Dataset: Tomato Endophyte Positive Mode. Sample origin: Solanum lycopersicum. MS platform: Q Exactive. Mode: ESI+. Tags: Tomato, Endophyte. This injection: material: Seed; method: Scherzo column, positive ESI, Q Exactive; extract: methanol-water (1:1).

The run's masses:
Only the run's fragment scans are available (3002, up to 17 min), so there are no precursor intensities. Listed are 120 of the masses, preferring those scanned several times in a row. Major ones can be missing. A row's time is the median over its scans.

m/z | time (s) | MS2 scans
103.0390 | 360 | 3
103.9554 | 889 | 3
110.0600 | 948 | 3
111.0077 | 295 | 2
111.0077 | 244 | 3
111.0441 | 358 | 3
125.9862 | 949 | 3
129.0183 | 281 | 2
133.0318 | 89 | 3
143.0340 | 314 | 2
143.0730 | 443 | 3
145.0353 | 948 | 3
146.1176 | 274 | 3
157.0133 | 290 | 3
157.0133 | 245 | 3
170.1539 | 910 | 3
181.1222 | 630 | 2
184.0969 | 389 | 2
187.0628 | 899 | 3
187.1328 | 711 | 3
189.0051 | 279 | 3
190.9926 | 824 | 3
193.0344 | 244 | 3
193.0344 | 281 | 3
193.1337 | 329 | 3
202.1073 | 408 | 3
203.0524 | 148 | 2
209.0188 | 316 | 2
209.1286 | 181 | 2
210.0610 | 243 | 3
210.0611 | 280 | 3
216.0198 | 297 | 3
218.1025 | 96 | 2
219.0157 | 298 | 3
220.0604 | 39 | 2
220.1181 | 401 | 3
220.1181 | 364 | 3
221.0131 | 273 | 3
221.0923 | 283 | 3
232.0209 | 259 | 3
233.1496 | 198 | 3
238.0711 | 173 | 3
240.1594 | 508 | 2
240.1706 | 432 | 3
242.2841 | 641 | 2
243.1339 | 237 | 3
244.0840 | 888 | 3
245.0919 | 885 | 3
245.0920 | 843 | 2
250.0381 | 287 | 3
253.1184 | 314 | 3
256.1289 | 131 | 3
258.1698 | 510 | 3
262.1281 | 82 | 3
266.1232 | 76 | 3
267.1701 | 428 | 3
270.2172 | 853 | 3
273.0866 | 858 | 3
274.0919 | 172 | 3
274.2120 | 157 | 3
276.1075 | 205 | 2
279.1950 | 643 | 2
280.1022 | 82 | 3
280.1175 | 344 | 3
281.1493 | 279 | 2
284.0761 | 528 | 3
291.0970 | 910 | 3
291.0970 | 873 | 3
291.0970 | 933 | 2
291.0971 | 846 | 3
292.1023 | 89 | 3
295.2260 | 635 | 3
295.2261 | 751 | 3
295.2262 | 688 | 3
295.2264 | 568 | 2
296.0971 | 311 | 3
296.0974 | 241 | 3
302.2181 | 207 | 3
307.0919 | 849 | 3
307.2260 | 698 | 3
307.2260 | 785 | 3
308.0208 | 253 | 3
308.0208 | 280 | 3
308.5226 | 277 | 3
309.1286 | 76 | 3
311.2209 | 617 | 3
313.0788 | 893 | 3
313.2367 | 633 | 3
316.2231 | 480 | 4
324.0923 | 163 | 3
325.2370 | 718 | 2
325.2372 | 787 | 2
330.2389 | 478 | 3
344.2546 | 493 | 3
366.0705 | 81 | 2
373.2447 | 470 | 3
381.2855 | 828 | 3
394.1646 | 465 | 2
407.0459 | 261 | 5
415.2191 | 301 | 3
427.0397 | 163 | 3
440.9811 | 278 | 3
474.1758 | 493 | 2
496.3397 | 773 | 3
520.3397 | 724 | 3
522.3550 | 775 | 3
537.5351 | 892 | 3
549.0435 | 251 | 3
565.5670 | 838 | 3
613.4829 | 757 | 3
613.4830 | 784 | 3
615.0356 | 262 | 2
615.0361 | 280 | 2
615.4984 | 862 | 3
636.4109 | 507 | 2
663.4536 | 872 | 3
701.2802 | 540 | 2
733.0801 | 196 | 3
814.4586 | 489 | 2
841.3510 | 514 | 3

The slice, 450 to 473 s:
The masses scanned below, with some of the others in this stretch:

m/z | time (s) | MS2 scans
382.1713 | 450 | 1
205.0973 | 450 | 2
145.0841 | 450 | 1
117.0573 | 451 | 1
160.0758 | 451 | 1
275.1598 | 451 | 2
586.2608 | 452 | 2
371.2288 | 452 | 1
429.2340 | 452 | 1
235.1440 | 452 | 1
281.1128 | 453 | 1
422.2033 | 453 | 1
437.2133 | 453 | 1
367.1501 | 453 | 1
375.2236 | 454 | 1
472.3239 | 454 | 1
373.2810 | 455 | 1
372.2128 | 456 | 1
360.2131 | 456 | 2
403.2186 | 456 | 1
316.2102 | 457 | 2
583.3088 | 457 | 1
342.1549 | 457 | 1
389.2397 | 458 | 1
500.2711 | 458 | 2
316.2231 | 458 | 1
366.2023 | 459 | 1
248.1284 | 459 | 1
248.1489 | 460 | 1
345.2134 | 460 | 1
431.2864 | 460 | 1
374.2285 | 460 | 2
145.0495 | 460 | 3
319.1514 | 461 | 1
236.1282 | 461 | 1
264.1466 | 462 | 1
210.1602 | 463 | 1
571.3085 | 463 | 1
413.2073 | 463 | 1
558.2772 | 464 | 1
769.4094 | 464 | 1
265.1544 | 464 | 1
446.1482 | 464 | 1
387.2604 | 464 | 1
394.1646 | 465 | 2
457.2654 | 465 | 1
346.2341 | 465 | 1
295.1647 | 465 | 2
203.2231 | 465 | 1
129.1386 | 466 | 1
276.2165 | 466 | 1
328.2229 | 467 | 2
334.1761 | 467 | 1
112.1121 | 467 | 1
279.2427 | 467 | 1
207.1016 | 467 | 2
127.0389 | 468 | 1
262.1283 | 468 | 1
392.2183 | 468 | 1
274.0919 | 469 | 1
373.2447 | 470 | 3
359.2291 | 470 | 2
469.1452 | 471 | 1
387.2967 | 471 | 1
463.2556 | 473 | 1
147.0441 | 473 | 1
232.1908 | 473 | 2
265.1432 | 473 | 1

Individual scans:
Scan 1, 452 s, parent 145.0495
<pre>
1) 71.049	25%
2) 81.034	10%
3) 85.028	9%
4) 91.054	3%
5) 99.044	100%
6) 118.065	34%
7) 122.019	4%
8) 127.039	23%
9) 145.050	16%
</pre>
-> Ion formula C6H9O4+; adduct and structure open.
Fragment ions: m/z 71.049 C4H7O+ loss of C2H2O3; m/z 81.034 C5H5O+ loss of CH2O2 + H2O; m/z 85.028 C4H5O2+ loss of C2H4O2; m/z 99.044 C5H7O2+ loss of CH2O2; m/z 127.039 C6H7O3+ loss of H2O; m/z 145.050 C6H9O4+ precursor

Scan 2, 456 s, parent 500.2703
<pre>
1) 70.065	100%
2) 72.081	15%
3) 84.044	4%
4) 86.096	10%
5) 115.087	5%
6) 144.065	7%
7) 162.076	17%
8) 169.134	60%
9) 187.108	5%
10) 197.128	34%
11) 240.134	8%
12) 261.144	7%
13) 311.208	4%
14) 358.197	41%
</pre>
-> Likely formula C22H37N5O8 ([M+H]+, ion C22H38N5O8+). Likely class: Polypeptides.
Fragment ions: m/z 70.065 C4H8N+; m/z 72.081 C4H10N+; m/z 86.096 C5H12N+; m/z 115.087 C5H11N2O+; m/z 144.065 C6H10NO3+; m/z 162.076 C6H12NO4+; m/z 169.134 C9H17N2O+; m/z 187.108 C8H15N2O3+; m/z 197.128 C10H17N2O2+; m/z 240.134 C11H18N3O3+; m/z 261.144 C11H21N2O5+; m/z 358.197 C16H28N3O6+
Chance of each structure for C22H37N5O8 [M+H]+: COC(=O)C(CCC(=O)O)NC(=O)C(NC(=O)C1CCCN1C(=O)C(C)NC(=O)C(C)N)C(C)C (in silico) (0.17); other (0.83)

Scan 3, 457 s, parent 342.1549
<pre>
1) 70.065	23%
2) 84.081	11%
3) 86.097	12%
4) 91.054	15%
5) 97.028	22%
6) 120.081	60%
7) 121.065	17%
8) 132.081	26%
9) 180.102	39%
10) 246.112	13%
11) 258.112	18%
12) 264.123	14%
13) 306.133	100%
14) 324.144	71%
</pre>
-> Likely formula C16H23NO7 ([M+H]+, ion C16H24NO7+). Likely class: Carboxylic acids and derivatives.
Fragment ions: m/z 70.065 C4H8N+; m/z 84.081 C5H10N+; m/z 86.097 C5H12N+; m/z 91.054 C7H7+; m/z 97.028 C5H5O2+; m/z 120.081 C8H10N+; m/z 121.065 C8H9O+; m/z 132.081 C9H10N+; m/z 180.102 C10H14NO2+; m/z 246.112 C14H16NO3+; m/z 258.112 C15H16NO3+; m/z 264.123 C14H18NO4+ loss of C2H6O3; m/z 306.133 C16H20NO5+ loss of 2 H2O; m/z 324.144 C16H22NO6+ loss of H2O
Chance of each structure for C16H23NO7 [M+H]+: COC(=O)C(Cc1ccccc1)NCC(=O)C(O)C(O)C(O)CO (0.20); COC(=O)C(Cc1ccccc1)NCC1(O)OC(CO)C(O)C1O (in silico) (0.06); other (0.74)

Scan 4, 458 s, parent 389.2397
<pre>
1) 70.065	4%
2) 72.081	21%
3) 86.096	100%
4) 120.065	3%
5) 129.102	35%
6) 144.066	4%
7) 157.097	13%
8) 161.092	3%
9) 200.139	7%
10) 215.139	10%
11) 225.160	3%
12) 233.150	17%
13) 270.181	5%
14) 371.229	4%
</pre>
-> Likely formula C17H32N4O6 ([M+H]+, ion C17H33N4O6+). Likely class: Polypeptides.
Fragment ions: m/z 70.065 C4H8N+; m/z 72.081 C4H10N+; m/z 86.096 C5H12N+; m/z 129.102 C6H13N2O+; m/z 144.066 C6H10NO3+; m/z 157.097 C7H13N2O2+; m/z 200.139 C9H18N3O2+; m/z 215.139 C10H19N2O3+; m/z 233.150 C10H21N2O4+; m/z 270.181 C13H24N3O3+; m/z 371.229 C17H31N4O5+ loss of H2O

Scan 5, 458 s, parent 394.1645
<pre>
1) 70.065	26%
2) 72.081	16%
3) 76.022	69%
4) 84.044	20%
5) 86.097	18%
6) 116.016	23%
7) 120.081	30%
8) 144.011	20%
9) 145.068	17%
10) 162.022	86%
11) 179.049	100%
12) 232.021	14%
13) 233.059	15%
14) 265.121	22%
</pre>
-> Likely formula C15H27N3O7S ([M+H]+, ion C15H28N3O7S+). Likely class: Carboxylic acids and derivatives.
Fragment ions: m/z 70.065 C4H8N+; m/z 72.081 C4H10N+; m/z 76.022 C2H6NS+; m/z 84.044 C4H6NO+; m/z 86.097 C5H12N+; m/z 116.016 C4H6NOS+; m/z 120.081 C8H10N+; m/z 144.011 C5H6NO2S+; m/z 145.068 C7H13OS+; m/z 162.022 C5H8NO3S+; m/z 232.021 C6H6N3O7+; m/z 233.059 C8H13N2O4S+; m/z 265.121 C10H21N2O4S+
Chance of each structure for C15H27N3O7S [M+H]+: CC(C)(CCO)SCC(NC(=O)CCC(N)C(=O)O)C(=O)NCC(=O)O (0.14); other (0.86)

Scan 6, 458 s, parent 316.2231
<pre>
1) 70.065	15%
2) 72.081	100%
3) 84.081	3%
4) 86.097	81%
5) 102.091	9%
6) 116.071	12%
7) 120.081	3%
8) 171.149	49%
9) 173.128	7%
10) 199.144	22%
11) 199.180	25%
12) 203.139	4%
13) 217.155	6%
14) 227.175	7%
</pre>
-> Likely formula C15H29N3O4 ([M+H]+, ion C15H30N3O4+).
Fragment ions: m/z 70.065 C4H8N+; m/z 72.081 C4H10N+; m/z 86.097 C5H12N+; m/z 102.091 C5H12NO+; m/z 116.071 C5H10NO2+; m/z 171.149 C9H19N2O+; m/z 173.128 C8H17N2O2+; m/z 199.144 C10H19N2O2+; m/z 199.180 C11H23N2O+; m/z 203.139 C9H19N2O3+; m/z 217.155 C10H21N2O3+ loss of C5H9NO; m/z 227.175 C12H23N2O2+ loss of C3H7NO2

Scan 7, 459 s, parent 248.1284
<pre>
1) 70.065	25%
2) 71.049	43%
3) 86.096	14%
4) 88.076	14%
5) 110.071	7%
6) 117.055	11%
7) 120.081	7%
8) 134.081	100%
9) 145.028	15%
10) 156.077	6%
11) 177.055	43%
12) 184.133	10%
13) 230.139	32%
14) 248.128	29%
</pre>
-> Ion formula C14H18NO3+; adduct and structure open.
Fragment ions: m/z 70.065 C4H8N+; m/z 71.049 C4H7O+; m/z 86.096 C5H12N+; m/z 88.076 C4H10NO+; m/z 117.055 C5H9O3+; m/z 120.081 C8H10N+; m/z 134.081 C5H12NO3+; m/z 145.028 C9H5O2+; m/z 177.055 C10H9O3+ loss of C4H9N; m/z 248.128 C14H18NO3+ precursor
Chance of each structure: COc1cc(C=CC(=O)OCC(C)(C)N)ccc1O as [M+H-H2O]+ (in silico) (0.12); COc1cc(C=CC(=O)N2CCCC2)ccc1O as [M+H]+ (0.10); other (0.78)

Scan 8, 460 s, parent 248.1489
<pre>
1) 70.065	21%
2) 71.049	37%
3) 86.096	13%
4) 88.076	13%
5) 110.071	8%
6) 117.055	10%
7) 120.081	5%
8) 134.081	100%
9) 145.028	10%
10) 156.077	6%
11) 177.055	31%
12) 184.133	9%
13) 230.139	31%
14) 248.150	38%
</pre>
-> Likely formula C11H21NO5 ([M+H]+, ion C11H22NO5+).
Fragment ions: m/z 70.065 C4H8N+; m/z 71.049 C4H7O+; m/z 86.096 C5H12N+; m/z 88.076 C4H10NO+; m/z 117.055 C5H9O3+; m/z 120.081 C8H10N+; m/z 134.081 C5H12NO3+; m/z 184.133 C10H18NO2+ loss of CH2O2 + H2O; m/z 230.139 C11H20NO4+ loss of H2O; m/z 248.150 C11H22NO5+ precursor

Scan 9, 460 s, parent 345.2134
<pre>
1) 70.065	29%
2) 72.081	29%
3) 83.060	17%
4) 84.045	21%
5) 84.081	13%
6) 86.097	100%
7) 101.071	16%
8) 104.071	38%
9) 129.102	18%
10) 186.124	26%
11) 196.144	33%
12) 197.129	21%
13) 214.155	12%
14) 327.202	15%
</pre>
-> Likely formula C15H28N4O5 ([M+H]+, ion C15H29N4O5+).
Fragment ions: m/z 70.065 C4H8N+; m/z 72.081 C4H10N+; m/z 83.060 C4H7N2+; m/z 84.045 C4H6NO+; m/z 84.081 C5H10N+; m/z 86.097 C5H12N+; m/z 101.071 C4H9N2O+; m/z 104.071 C4H10NO2+; m/z 129.102 C6H13N2O+; m/z 186.124 C8H16N3O2+; m/z 196.144 C10H18N3O+; m/z 197.129 C10H17N2O2+; m/z 214.155 C10H20N3O2+; m/z 327.202 C15H27N4O4+ loss of H2O

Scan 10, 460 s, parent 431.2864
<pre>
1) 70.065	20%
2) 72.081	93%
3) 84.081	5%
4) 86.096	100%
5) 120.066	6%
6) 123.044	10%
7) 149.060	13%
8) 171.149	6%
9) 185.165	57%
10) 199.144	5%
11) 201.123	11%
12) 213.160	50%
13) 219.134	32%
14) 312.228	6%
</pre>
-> Likely formula C20H38N4O6 ([M+H]+, ion C20H39N4O6+). Likely class: Polypeptides.
Fragment ions: m/z 70.065 C4H8N+; m/z 72.081 C4H10N+; m/z 84.081 C5H10N+; m/z 86.096 C5H12N+; m/z 120.066 C4H10NO3+; m/z 123.044 C7H7O2+; m/z 149.060 C9H9O2+; m/z 171.149 C9H19N2O+; m/z 185.165 C10H21N2O+; m/z 199.144 C10H19N2O2+; m/z 201.123 C9H17N2O3+; m/z 213.160 C11H21N2O2+; m/z 219.134 C9H19N2O4+; m/z 312.228 C16H30N3O3+

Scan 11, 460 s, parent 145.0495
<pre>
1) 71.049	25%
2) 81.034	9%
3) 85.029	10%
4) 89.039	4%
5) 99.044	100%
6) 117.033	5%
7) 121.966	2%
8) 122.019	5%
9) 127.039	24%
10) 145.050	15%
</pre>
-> Ion formula C6H9O4+; adduct and structure open.
Fragment ions: m/z 71.049 C4H7O+ loss of C2H2O3; m/z 81.034 C5H5O+ loss of CH2O2 + H2O; m/z 85.029 C4H5O2+ loss of C2H4O2; m/z 99.044 C5H7O2+ loss of CH2O2; m/z 127.039 C6H7O3+ loss of H2O; m/z 145.050 C6H9O4+ precursor

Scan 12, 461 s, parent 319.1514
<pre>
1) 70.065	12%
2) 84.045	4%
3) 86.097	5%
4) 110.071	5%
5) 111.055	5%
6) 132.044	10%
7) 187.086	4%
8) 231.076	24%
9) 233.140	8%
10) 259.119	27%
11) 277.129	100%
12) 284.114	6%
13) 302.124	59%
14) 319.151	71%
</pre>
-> Ion C14H19N6O3+; neutral C14H18N6O3, RDBE 9; structure open.
Fragment ions: m/z 70.065 C4H8N+; m/z 86.097 C5H12N+; m/z 110.071 C5H8N3+; m/z 111.055 C5H7N2O+; m/z 132.044 C8H6NO+; m/z 187.086 C11H11N2O+; m/z 231.076 C12H11N2O3+ loss of C2H8N4; m/z 233.140 C12H17N4O+ loss of C2H2N2O2; m/z 259.119 C13H15N4O2+ loss of CH4N2O; m/z 277.129 C13H17N4O3+ loss of CH2N2; m/z 284.114 C14H14N5O2+ loss of H2O + NH3; m/z 302.124 C14H16N5O3+ loss of NH3; m/z 319.151 C14H19N6O3+ precursor

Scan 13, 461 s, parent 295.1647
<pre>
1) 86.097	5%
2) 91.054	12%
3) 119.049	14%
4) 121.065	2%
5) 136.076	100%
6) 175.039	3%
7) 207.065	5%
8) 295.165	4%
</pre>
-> [M+H]+ of C15H22N2O4: H-Tyr-Leu-OH, CC(C)CC(NC(=O)C(N)Cc1ccc(O)cc1)C(=O)O, or an isomer much like it.
Fragment ions: m/z 86.097 C5H12N+; m/z 91.054 C7H7+; m/z 119.049 C8H7O+; m/z 136.076 C8H10NO+; m/z 207.065 C11H11O4+ loss of C4H12N2; m/z 295.165 C15H23N2O4+ precursor
Chance of each structure for C15H22N2O4 [M+H]+: H-Tyr-Leu-OH, CC(C)CC(NC(=O)C(N)Cc1ccc(O)cc1)C(=O)O (0.40); H-Tyr-Ile-OH, CCC(C)C(NC(=O)C(N)Cc1ccc(O)cc1)C(=O)O (0.09); other (0.51)

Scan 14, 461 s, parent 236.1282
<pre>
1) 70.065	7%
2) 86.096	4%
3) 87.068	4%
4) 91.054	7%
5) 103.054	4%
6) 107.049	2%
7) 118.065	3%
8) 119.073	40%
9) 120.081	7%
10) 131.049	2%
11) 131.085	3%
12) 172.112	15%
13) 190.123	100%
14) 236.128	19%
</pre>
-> Likely formula C13H17NO3 ([M+H]+, ion C13H18NO3+). Likely class: Carboxylic acids and derivatives.
Fragment ions: m/z 70.065 C4H8N+; m/z 91.054 C7H7+; m/z 103.054 C8H7+; m/z 119.073 C8H9N+•; m/z 120.081 C8H10N+; m/z 172.112 C12H14N+ loss of CH2O2 + H2O; m/z 190.123 C12H16NO+ loss of CH2O2; m/z 236.128 C13H18NO3+ precursor
Chance of each structure for C13H17NO3 [M+H]+: CC(=O)C(C)NC(Cc1ccccc1)C(=O)O (in silico) (0.19); other (0.81)

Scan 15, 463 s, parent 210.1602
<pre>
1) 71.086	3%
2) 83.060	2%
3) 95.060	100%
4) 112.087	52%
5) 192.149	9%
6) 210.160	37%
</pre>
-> Likely formula C11H19N3O ([M+H]+, ion C11H20N3O+). Likely class: Fatty Acyls.
Fragment ions: m/z 95.060 C5H7N2+; m/z 112.087 C5H10N3+ loss of C6H10O; m/z 192.149 C11H18N3+ loss of H2O; m/z 210.160 C11H20N3O+ precursor

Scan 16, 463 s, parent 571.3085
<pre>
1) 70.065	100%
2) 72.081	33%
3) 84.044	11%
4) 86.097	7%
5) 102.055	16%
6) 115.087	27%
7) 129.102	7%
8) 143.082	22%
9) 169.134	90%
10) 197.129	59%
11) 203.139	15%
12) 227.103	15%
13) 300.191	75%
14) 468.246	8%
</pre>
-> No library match. Formula candidates: C25H43N6O9+ 0.30. Fragments with one fitting formula: 169.134 C9H17N2O+, 143.082 C6H11N2O2+, 129.102 C6H13N2O+, 115.087 C5H11N2O+, 102.055 C4H8NO2+, 86.097 C5H12N+, 84.044 C4H6NO+, 72.081 C4H10N+, 70.065 C4H8N+. Possible markers: 70.065 (proline immonium).

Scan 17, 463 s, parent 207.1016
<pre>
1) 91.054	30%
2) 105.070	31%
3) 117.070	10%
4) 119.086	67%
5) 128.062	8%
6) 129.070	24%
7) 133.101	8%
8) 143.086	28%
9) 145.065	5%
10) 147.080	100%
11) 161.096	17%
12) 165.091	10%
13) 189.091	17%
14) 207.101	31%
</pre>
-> Ion formula C12H15O3+; adduct and structure open.
Fragment ions: m/z 91.054 C7H7+; m/z 105.070 C8H9+; m/z 117.070 C9H9+ loss of C3H6O3; m/z 119.086 C9H11+ loss of C3H4O3; m/z 129.070 C10H9+ loss of C2H6O3; m/z 133.101 C10H13+ loss of C2H2O3; m/z 143.086 C11H11+ loss of CH2O2 + H2O; m/z 145.065 C10H9O+ loss of C2H6O2; m/z 147.080 C10H11O+ loss of C2H4O2; m/z 161.096 C11H13O+ loss of CH2O2; m/z 165.091 C10H13O2+ loss of C2H2O; m/z 189.091 C12H13O2+ loss of H2O; m/z 207.101 C12H15O3+ precursor

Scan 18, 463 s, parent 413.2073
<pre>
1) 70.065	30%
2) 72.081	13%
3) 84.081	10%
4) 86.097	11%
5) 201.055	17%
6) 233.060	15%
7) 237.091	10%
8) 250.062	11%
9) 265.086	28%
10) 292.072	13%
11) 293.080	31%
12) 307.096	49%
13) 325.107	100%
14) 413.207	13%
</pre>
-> Likely formula C23H28N2O5 ([M+H]+, ion C23H29N2O5+).
Fragment ions: m/z 70.065 C4H8N+; m/z 72.081 C4H10N+; m/z 84.081 C5H10N+; m/z 86.097 C5H12N+; m/z 201.055 C12H9O3+; m/z 237.091 C16H13O2+; m/z 250.062 C16H10O3+•; m/z 265.086 C17H13O3+; m/z 325.107 C19H17O5+ loss of C4H12N2; m/z 413.207 C23H29N2O5+ precursor

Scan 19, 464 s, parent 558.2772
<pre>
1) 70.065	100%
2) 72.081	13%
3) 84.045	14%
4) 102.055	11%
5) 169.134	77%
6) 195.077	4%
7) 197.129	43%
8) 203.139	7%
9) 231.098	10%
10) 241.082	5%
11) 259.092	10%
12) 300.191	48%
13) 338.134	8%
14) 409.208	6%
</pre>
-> Likely formula C24H39N5O10 ([M+H]+, ion C24H40N5O10+). Likely class: Polypeptides.
Fragment ions: m/z 70.065 C4H8N+; m/z 72.081 C4H10N+; m/z 84.045 C4H6NO+; m/z 102.055 C4H8NO2+; m/z 169.134 C9H17N2O+; m/z 197.129 C10H17N2O2+; m/z 203.139 C9H19N2O3+; m/z 231.098 C9H15N2O5+; m/z 241.082 C10H13N2O5+; m/z 259.092 C10H15N2O6+; m/z 300.191 C14H26N3O4+; m/z 338.134 C15H20N3O6+

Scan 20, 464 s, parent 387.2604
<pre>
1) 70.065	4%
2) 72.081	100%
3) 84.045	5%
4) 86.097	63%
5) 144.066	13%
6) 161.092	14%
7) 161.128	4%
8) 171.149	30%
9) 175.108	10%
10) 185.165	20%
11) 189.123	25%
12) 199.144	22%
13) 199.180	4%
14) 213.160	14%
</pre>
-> Likely formula C18H34N4O5 ([M+H]+, ion C18H35N4O5+). Likely class: Polypeptides.
Fragment ions: m/z 70.065 C4H8N+; m/z 72.081 C4H10N+; m/z 84.045 C4H6NO+; m/z 86.097 C5H12N+; m/z 144.066 C6H10NO3+; m/z 161.092 C6H13N2O3+; m/z 161.128 C7H17N2O2+; m/z 171.149 C9H19N2O+; m/z 175.108 C7H15N2O3+; m/z 185.165 C10H21N2O+; m/z 189.123 C8H17N2O3+; m/z 199.144 C10H19N2O2+; m/z 199.180 C11H23N2O+; m/z 213.160 C11H21N2O2+

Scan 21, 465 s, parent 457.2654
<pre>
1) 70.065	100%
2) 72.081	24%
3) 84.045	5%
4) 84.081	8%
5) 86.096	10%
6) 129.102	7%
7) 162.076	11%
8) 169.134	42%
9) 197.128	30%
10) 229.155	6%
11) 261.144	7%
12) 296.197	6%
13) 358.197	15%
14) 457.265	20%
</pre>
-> Likely formula C21H36N4O7 ([M+H]+, ion C21H37N4O7+). Likely class: Polypeptides.
Fragment ions: m/z 70.065 C4H8N+; m/z 72.081 C4H10N+; m/z 84.045 C4H6NO+; m/z 84.081 C5H10N+; m/z 86.096 C5H12N+; m/z 129.102 C6H13N2O+; m/z 162.076 C6H12NO4+; m/z 169.134 C9H17N2O+; m/z 197.128 C10H17N2O2+; m/z 229.155 C11H21N2O3+; m/z 261.144 C11H21N2O5+; m/z 296.197 C15H26N3O3+; m/z 358.197 C16H28N3O6+ loss of C5H9NO; m/z 457.265 C21H37N4O7+ precursor

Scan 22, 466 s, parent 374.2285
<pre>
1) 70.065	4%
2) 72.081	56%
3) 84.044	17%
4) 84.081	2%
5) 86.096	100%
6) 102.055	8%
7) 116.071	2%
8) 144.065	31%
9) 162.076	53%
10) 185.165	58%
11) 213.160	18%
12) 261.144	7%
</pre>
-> Likely formula C17H31N3O6 ([M+H]+, ion C17H32N3O6+).
Fragment ions: m/z 70.065 C4H8N+; m/z 72.081 C4H10N+; m/z 84.044 C4H6NO+; m/z 86.096 C5H12N+; m/z 102.055 C4H8NO2+; m/z 144.065 C6H10NO3+; m/z 162.076 C6H12NO4+; m/z 185.165 C10H21N2O+; m/z 213.160 C11H21N2O2+; m/z 261.144 C11H21N2O5+

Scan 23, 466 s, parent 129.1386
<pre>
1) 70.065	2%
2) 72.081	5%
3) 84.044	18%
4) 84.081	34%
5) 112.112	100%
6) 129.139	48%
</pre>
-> Ion formula C7H17N2+; adduct and structure open. May be an in-source fragment.
Fragment ions: m/z 72.081 C4H10N+ loss of C3H7N; m/z 84.081 C5H10N+ loss of C2H7N; m/z 112.112 C7H14N+ loss of NH3; m/z 129.139 C7H17N2+ precursor

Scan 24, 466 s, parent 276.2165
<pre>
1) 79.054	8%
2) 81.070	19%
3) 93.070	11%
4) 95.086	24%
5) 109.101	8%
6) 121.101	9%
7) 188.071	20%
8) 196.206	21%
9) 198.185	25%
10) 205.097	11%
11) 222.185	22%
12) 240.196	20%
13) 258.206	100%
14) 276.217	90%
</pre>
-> Likely formula C14H29NO4 ([M+H]+, ion C14H30NO4+).
Fragment ions: m/z 79.054 C6H7+; m/z 81.070 C6H9+; m/z 93.070 C7H9+; m/z 95.086 C7H11+; m/z 109.101 C8H13+; m/z 121.101 C9H13+; m/z 196.206 C13H26N+ loss of CH4O4; m/z 198.185 C12H24NO+ loss of C2H6O3; m/z 222.185 C14H24NO+ loss of 3 H2O; m/z 240.196 C14H26NO2+ loss of 2 H2O; m/z 258.206 C14H28NO3+ loss of H2O; m/z 276.217 C14H30NO4+ precursor

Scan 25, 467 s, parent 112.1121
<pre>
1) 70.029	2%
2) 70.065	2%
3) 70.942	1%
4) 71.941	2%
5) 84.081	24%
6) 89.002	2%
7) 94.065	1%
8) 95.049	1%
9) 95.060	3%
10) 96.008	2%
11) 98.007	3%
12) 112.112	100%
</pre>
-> Ion formula C7H14N+; adduct and structure open. May be an in-source fragment.
Fragment ions: m/z 70.065 C4H8N+ loss of C3H6; m/z 84.081 C5H10N+ loss of C2H4; m/z 112.112 C7H14N+ precursor

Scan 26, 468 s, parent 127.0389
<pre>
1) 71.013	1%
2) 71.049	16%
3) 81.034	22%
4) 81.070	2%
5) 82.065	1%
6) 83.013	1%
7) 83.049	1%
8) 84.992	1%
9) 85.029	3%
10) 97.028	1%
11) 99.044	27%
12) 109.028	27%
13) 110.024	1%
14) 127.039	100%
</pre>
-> Ion formula C6H7O3+; adduct and structure open.
Fragment ions: m/z 71.049 C4H7O+ loss of C2O2; m/z 81.034 C5H5O+ loss of CH2O2; m/z 84.992 C3HO3+ loss of C3H6; m/z 85.029 C4H5O2+ loss of C2H2O; m/z 97.028 C5H5O2+ loss of CH2O; m/z 99.044 C5H7O2+ loss of CO; m/z 109.028 C6H5O2+ loss of H2O; m/z 127.039 C6H7O3+ precursor

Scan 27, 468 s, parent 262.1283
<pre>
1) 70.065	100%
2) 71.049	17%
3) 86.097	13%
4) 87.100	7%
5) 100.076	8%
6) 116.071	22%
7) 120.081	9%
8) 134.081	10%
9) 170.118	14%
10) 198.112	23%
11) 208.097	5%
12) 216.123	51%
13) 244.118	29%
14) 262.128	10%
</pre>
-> Likely formula C11H19NO6 ([M+H]+, ion C11H20NO6+). Likely class: Carboxylic acids and derivatives.
Fragment ions: m/z 70.065 C4H8N+; m/z 71.049 C4H7O+; m/z 86.097 C5H12N+; m/z 100.076 C5H10NO+; m/z 116.071 C5H10NO2+; m/z 120.081 C8H10N+; m/z 134.081 C5H12NO3+; m/z 170.118 C9H16NO2+ loss of C2H4O4; m/z 198.112 C10H16NO3+ loss of CH2O2 + H2O; m/z 208.097 C11H14NO3+ loss of 3 H2O; m/z 216.123 C10H18NO4+ loss of CH2O2; m/z 244.118 C11H18NO5+ loss of H2O; m/z 262.128 C11H20NO6+ precursor

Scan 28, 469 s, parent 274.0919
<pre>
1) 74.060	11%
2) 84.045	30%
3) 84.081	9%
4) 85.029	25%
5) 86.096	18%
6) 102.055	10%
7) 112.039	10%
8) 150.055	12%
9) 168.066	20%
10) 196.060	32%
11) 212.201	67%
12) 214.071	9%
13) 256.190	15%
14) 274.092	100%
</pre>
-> Ion formula C11H16NO7+; adduct and structure open. Likely class: Carboxylic acids and derivatives.
Fragment ions: m/z 74.060 C3H8NO+; m/z 84.045 C4H6NO+; m/z 84.081 C5H10N+; m/z 85.029 C4H5O2+; m/z 86.096 C5H12N+; m/z 102.055 C4H8NO2+; m/z 112.039 C5H6NO2+; m/z 150.055 C8H8NO2+; m/z 168.066 C8H10NO3+; m/z 196.060 C9H10NO4+ loss of C2H6O3; m/z 214.071 C9H12NO5+ loss of C2H4O2; m/z 274.092 C11H16NO7+ precursor

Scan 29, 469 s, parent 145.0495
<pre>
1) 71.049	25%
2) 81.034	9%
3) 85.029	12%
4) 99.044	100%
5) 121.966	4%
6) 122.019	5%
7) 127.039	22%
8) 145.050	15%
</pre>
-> Ion formula C6H9O4+; adduct and structure open.
Fragment ions: m/z 71.049 C4H7O+ loss of C2H2O3; m/z 81.034 C5H5O+ loss of CH2O2 + H2O; m/z 85.029 C4H5O2+ loss of C2H4O2; m/z 99.044 C5H7O2+ loss of CH2O2; m/z 127.039 C6H7O3+ loss of H2O; m/z 145.050 C6H9O4+ precursor

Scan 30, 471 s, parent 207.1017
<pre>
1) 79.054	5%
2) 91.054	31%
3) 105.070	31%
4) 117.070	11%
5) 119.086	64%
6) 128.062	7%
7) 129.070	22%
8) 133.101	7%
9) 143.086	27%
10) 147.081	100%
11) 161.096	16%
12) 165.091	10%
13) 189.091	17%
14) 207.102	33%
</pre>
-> Ion formula C12H15O3+; adduct and structure open.
Fragment ions: m/z 79.054 C6H7+; m/z 91.054 C7H7+; m/z 105.070 C8H9+; m/z 117.070 C9H9+ loss of C3H6O3; m/z 119.086 C9H11+ loss of C3H4O3; m/z 129.070 C10H9+ loss of C2H6O3; m/z 133.101 C10H13+ loss of C2H2O3; m/z 143.086 C11H11+ loss of CH2O2 + H2O; m/z 147.081 C10H11O+ loss of C2H4O2; m/z 161.096 C11H13O+ loss of CH2O2; m/z 165.091 C10H13O2+ loss of C2H2O; m/z 189.091 C12H13O2+ loss of H2O; m/z 207.102 C12H15O3+ precursor

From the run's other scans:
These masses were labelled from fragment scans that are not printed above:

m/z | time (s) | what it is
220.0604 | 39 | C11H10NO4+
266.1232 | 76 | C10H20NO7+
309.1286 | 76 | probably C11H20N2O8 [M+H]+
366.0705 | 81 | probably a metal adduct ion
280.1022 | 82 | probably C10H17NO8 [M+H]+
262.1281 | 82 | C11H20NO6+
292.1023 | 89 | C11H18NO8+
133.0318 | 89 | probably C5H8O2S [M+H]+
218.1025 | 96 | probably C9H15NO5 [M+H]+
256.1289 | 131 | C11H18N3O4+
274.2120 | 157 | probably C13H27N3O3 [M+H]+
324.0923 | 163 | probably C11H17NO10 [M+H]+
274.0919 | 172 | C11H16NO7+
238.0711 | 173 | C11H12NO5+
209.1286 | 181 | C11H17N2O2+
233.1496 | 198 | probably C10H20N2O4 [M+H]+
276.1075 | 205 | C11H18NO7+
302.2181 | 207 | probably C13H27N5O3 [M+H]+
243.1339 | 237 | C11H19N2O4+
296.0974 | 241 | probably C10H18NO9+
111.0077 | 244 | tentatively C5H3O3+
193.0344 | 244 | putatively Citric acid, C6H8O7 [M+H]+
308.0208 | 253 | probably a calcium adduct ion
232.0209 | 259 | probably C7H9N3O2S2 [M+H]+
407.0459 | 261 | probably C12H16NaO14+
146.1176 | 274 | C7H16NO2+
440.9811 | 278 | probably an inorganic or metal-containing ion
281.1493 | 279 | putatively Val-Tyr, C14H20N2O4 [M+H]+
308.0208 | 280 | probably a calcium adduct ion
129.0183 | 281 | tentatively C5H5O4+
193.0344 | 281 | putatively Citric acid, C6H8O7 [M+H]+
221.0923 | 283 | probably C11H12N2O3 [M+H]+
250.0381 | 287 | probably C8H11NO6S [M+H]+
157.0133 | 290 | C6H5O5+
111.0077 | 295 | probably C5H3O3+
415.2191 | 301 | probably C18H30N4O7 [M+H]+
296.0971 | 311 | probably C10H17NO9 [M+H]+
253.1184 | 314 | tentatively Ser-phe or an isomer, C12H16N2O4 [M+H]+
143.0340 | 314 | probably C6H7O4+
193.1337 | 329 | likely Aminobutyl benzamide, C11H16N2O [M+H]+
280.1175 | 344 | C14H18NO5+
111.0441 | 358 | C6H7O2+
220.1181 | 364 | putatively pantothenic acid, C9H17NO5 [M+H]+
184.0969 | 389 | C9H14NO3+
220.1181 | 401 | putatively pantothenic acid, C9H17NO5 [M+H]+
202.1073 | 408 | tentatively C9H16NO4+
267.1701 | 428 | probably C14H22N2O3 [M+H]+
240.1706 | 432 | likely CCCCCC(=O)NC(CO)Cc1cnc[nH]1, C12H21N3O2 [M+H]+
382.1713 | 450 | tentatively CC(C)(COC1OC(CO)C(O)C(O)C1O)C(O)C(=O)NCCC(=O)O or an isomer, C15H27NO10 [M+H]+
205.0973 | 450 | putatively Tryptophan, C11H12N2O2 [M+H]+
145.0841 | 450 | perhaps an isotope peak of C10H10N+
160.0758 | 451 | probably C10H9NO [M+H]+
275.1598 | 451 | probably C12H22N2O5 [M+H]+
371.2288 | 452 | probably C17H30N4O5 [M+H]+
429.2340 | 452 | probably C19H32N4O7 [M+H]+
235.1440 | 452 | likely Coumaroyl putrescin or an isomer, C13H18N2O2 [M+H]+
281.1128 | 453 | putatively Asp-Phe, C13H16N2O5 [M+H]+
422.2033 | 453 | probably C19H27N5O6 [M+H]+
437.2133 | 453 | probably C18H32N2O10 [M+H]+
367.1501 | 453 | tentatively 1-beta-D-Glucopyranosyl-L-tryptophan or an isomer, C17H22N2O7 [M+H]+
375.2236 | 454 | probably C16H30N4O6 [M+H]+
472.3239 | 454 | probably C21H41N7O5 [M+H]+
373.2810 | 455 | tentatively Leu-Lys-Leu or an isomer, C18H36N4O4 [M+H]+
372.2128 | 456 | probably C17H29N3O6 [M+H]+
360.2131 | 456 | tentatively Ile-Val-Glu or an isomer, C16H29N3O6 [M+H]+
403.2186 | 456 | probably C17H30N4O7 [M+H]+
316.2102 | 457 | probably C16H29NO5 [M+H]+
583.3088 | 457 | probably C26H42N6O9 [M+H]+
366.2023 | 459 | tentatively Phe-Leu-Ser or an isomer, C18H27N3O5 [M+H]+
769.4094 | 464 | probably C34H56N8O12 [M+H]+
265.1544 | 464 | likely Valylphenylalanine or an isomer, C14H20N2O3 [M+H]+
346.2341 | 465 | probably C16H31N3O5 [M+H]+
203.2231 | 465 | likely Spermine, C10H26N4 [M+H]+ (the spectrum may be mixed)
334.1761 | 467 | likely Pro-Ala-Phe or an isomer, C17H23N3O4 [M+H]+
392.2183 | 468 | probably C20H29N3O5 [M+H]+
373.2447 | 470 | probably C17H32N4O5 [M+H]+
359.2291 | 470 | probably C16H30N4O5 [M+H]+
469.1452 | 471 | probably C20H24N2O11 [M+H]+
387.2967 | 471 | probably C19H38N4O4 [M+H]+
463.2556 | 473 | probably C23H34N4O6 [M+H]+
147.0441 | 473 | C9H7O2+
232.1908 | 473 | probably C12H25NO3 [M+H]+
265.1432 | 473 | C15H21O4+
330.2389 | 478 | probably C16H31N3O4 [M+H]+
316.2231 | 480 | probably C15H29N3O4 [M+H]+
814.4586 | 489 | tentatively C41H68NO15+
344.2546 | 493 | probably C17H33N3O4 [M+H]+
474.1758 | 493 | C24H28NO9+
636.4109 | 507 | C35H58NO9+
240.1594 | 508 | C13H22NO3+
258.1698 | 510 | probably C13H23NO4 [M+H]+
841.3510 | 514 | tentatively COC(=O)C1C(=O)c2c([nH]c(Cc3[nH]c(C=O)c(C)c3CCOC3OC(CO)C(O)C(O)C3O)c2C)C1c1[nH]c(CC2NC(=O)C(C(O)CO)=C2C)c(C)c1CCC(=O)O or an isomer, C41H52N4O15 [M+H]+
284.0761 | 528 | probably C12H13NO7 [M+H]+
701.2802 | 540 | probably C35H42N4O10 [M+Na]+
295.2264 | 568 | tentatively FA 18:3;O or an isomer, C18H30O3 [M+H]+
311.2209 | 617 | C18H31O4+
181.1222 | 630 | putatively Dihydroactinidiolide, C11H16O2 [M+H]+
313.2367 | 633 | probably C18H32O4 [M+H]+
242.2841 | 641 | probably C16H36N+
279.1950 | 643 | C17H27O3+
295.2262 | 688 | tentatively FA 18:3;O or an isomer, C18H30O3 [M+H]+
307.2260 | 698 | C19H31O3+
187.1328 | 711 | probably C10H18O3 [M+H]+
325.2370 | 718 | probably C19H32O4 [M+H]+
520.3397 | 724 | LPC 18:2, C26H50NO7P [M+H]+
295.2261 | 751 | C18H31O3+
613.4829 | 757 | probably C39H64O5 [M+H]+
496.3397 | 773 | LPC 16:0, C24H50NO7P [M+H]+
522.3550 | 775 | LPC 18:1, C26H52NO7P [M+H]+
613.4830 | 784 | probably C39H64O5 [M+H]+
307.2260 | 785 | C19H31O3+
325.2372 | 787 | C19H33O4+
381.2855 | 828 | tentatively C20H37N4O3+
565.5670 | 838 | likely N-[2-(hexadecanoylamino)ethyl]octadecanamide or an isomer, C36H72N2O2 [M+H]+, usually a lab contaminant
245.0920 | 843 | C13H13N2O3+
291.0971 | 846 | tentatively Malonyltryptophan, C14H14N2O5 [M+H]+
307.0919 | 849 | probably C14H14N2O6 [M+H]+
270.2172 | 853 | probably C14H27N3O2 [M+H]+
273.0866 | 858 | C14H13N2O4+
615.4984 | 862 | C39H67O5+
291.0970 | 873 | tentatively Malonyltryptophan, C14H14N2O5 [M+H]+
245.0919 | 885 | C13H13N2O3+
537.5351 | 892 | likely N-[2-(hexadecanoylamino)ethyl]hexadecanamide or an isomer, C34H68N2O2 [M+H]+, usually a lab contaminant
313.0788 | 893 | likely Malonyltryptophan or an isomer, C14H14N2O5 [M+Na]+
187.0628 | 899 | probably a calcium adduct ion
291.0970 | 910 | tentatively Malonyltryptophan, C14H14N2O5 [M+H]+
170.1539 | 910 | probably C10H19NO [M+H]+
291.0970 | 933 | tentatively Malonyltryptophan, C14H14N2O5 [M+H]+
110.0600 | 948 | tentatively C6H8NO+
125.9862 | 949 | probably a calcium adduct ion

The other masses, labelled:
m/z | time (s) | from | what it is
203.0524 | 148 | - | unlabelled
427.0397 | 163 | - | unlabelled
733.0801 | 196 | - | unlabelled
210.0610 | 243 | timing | probably [M+NH4]+ of the molecule that gives 193.0344 (putatively Citric acid)
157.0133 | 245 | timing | probably [M+H-2H2O]+ of the molecule that gives 193.0344 (putatively Citric acid)
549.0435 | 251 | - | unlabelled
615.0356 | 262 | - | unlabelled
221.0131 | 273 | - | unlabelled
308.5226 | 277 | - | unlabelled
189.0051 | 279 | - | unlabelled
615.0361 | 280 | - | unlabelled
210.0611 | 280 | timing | probably [M+NH4]+ of the molecule that gives 193.0344 (putatively Citric acid)
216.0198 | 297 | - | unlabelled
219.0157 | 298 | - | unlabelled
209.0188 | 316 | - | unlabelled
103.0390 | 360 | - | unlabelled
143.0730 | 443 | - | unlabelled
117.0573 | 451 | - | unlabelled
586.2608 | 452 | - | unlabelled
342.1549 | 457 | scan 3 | probably C16H23NO7 [M+H]+
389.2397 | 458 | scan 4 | probably C17H32N4O6 [M+H]+
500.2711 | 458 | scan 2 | probably C22H37N5O8 [M+H]+
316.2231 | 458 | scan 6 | probably C15H29N3O4 [M+H]+
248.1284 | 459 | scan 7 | C14H18NO3+
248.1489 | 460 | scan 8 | probably C11H21NO5 [M+H]+
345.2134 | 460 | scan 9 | probably C15H28N4O5 [M+H]+
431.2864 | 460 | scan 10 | probably C20H38N4O6 [M+H]+
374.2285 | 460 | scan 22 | probably C17H31N3O6 [M+H]+
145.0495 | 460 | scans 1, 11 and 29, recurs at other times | C6H9O4+ (perhaps background, or a peak's tail)
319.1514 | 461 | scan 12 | C14H19N6O3+
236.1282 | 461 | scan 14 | probably C13H17NO3 [M+H]+
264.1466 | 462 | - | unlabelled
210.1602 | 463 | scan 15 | probably C11H19N3O [M+H]+
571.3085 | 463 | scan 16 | unlabelled
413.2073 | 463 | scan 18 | probably C23H28N2O5 [M+H]+
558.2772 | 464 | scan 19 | probably C24H39N5O10 [M+H]+
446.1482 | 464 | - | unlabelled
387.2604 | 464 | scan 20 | probably C18H34N4O5 [M+H]+
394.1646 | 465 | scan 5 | probably C15H27N3O7S [M+H]+
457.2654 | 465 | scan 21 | probably C21H36N4O7 [M+H]+
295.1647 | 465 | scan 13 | H-Tyr-Leu-OH or an isomer, C15H22N2O4 [M+H]+
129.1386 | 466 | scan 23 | C7H17N2+
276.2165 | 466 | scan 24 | probably C14H29NO4 [M+H]+
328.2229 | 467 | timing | probably [M+H-H2O]+ of the molecule that gives 346.2341 (C16H31N3O5)
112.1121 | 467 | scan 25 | C7H14N+
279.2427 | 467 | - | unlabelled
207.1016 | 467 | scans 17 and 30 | C12H15O3+
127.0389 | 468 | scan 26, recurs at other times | C6H7O3+ (perhaps background, or a peak's tail)
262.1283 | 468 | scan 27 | probably C11H19NO6 [M+H]+
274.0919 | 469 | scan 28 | C11H16NO7+
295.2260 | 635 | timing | probably [M+H-H2O]+ of the molecule that gives 313.2367 (C18H32O4)
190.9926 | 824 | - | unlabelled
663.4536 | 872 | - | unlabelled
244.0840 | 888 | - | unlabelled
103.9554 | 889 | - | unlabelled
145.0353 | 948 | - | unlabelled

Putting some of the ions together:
- At 244 s, 3 masses probably come from one molecule, putatively Citric acid (C6H8O7): 193.0344 [M+H]+, 210.0610 [M+NH4]+ and 157.0133 [M+H-2H2O]+.
- At 281 s, 2 masses probably come from one molecule, putatively Citric acid (C6H8O7): 193.0344 [M+H]+ and 210.0611 [M+NH4]+.
- At 465 s, 2 masses probably come from one molecule, C16H31N3O5: 346.2341 [M+H]+ and 328.2229 [M+H-H2O]+.
- At 633 s, 2 masses probably come from one molecule, C18H32O4: 313.2367 [M+H]+ and 295.2260 [M+H-H2O]+.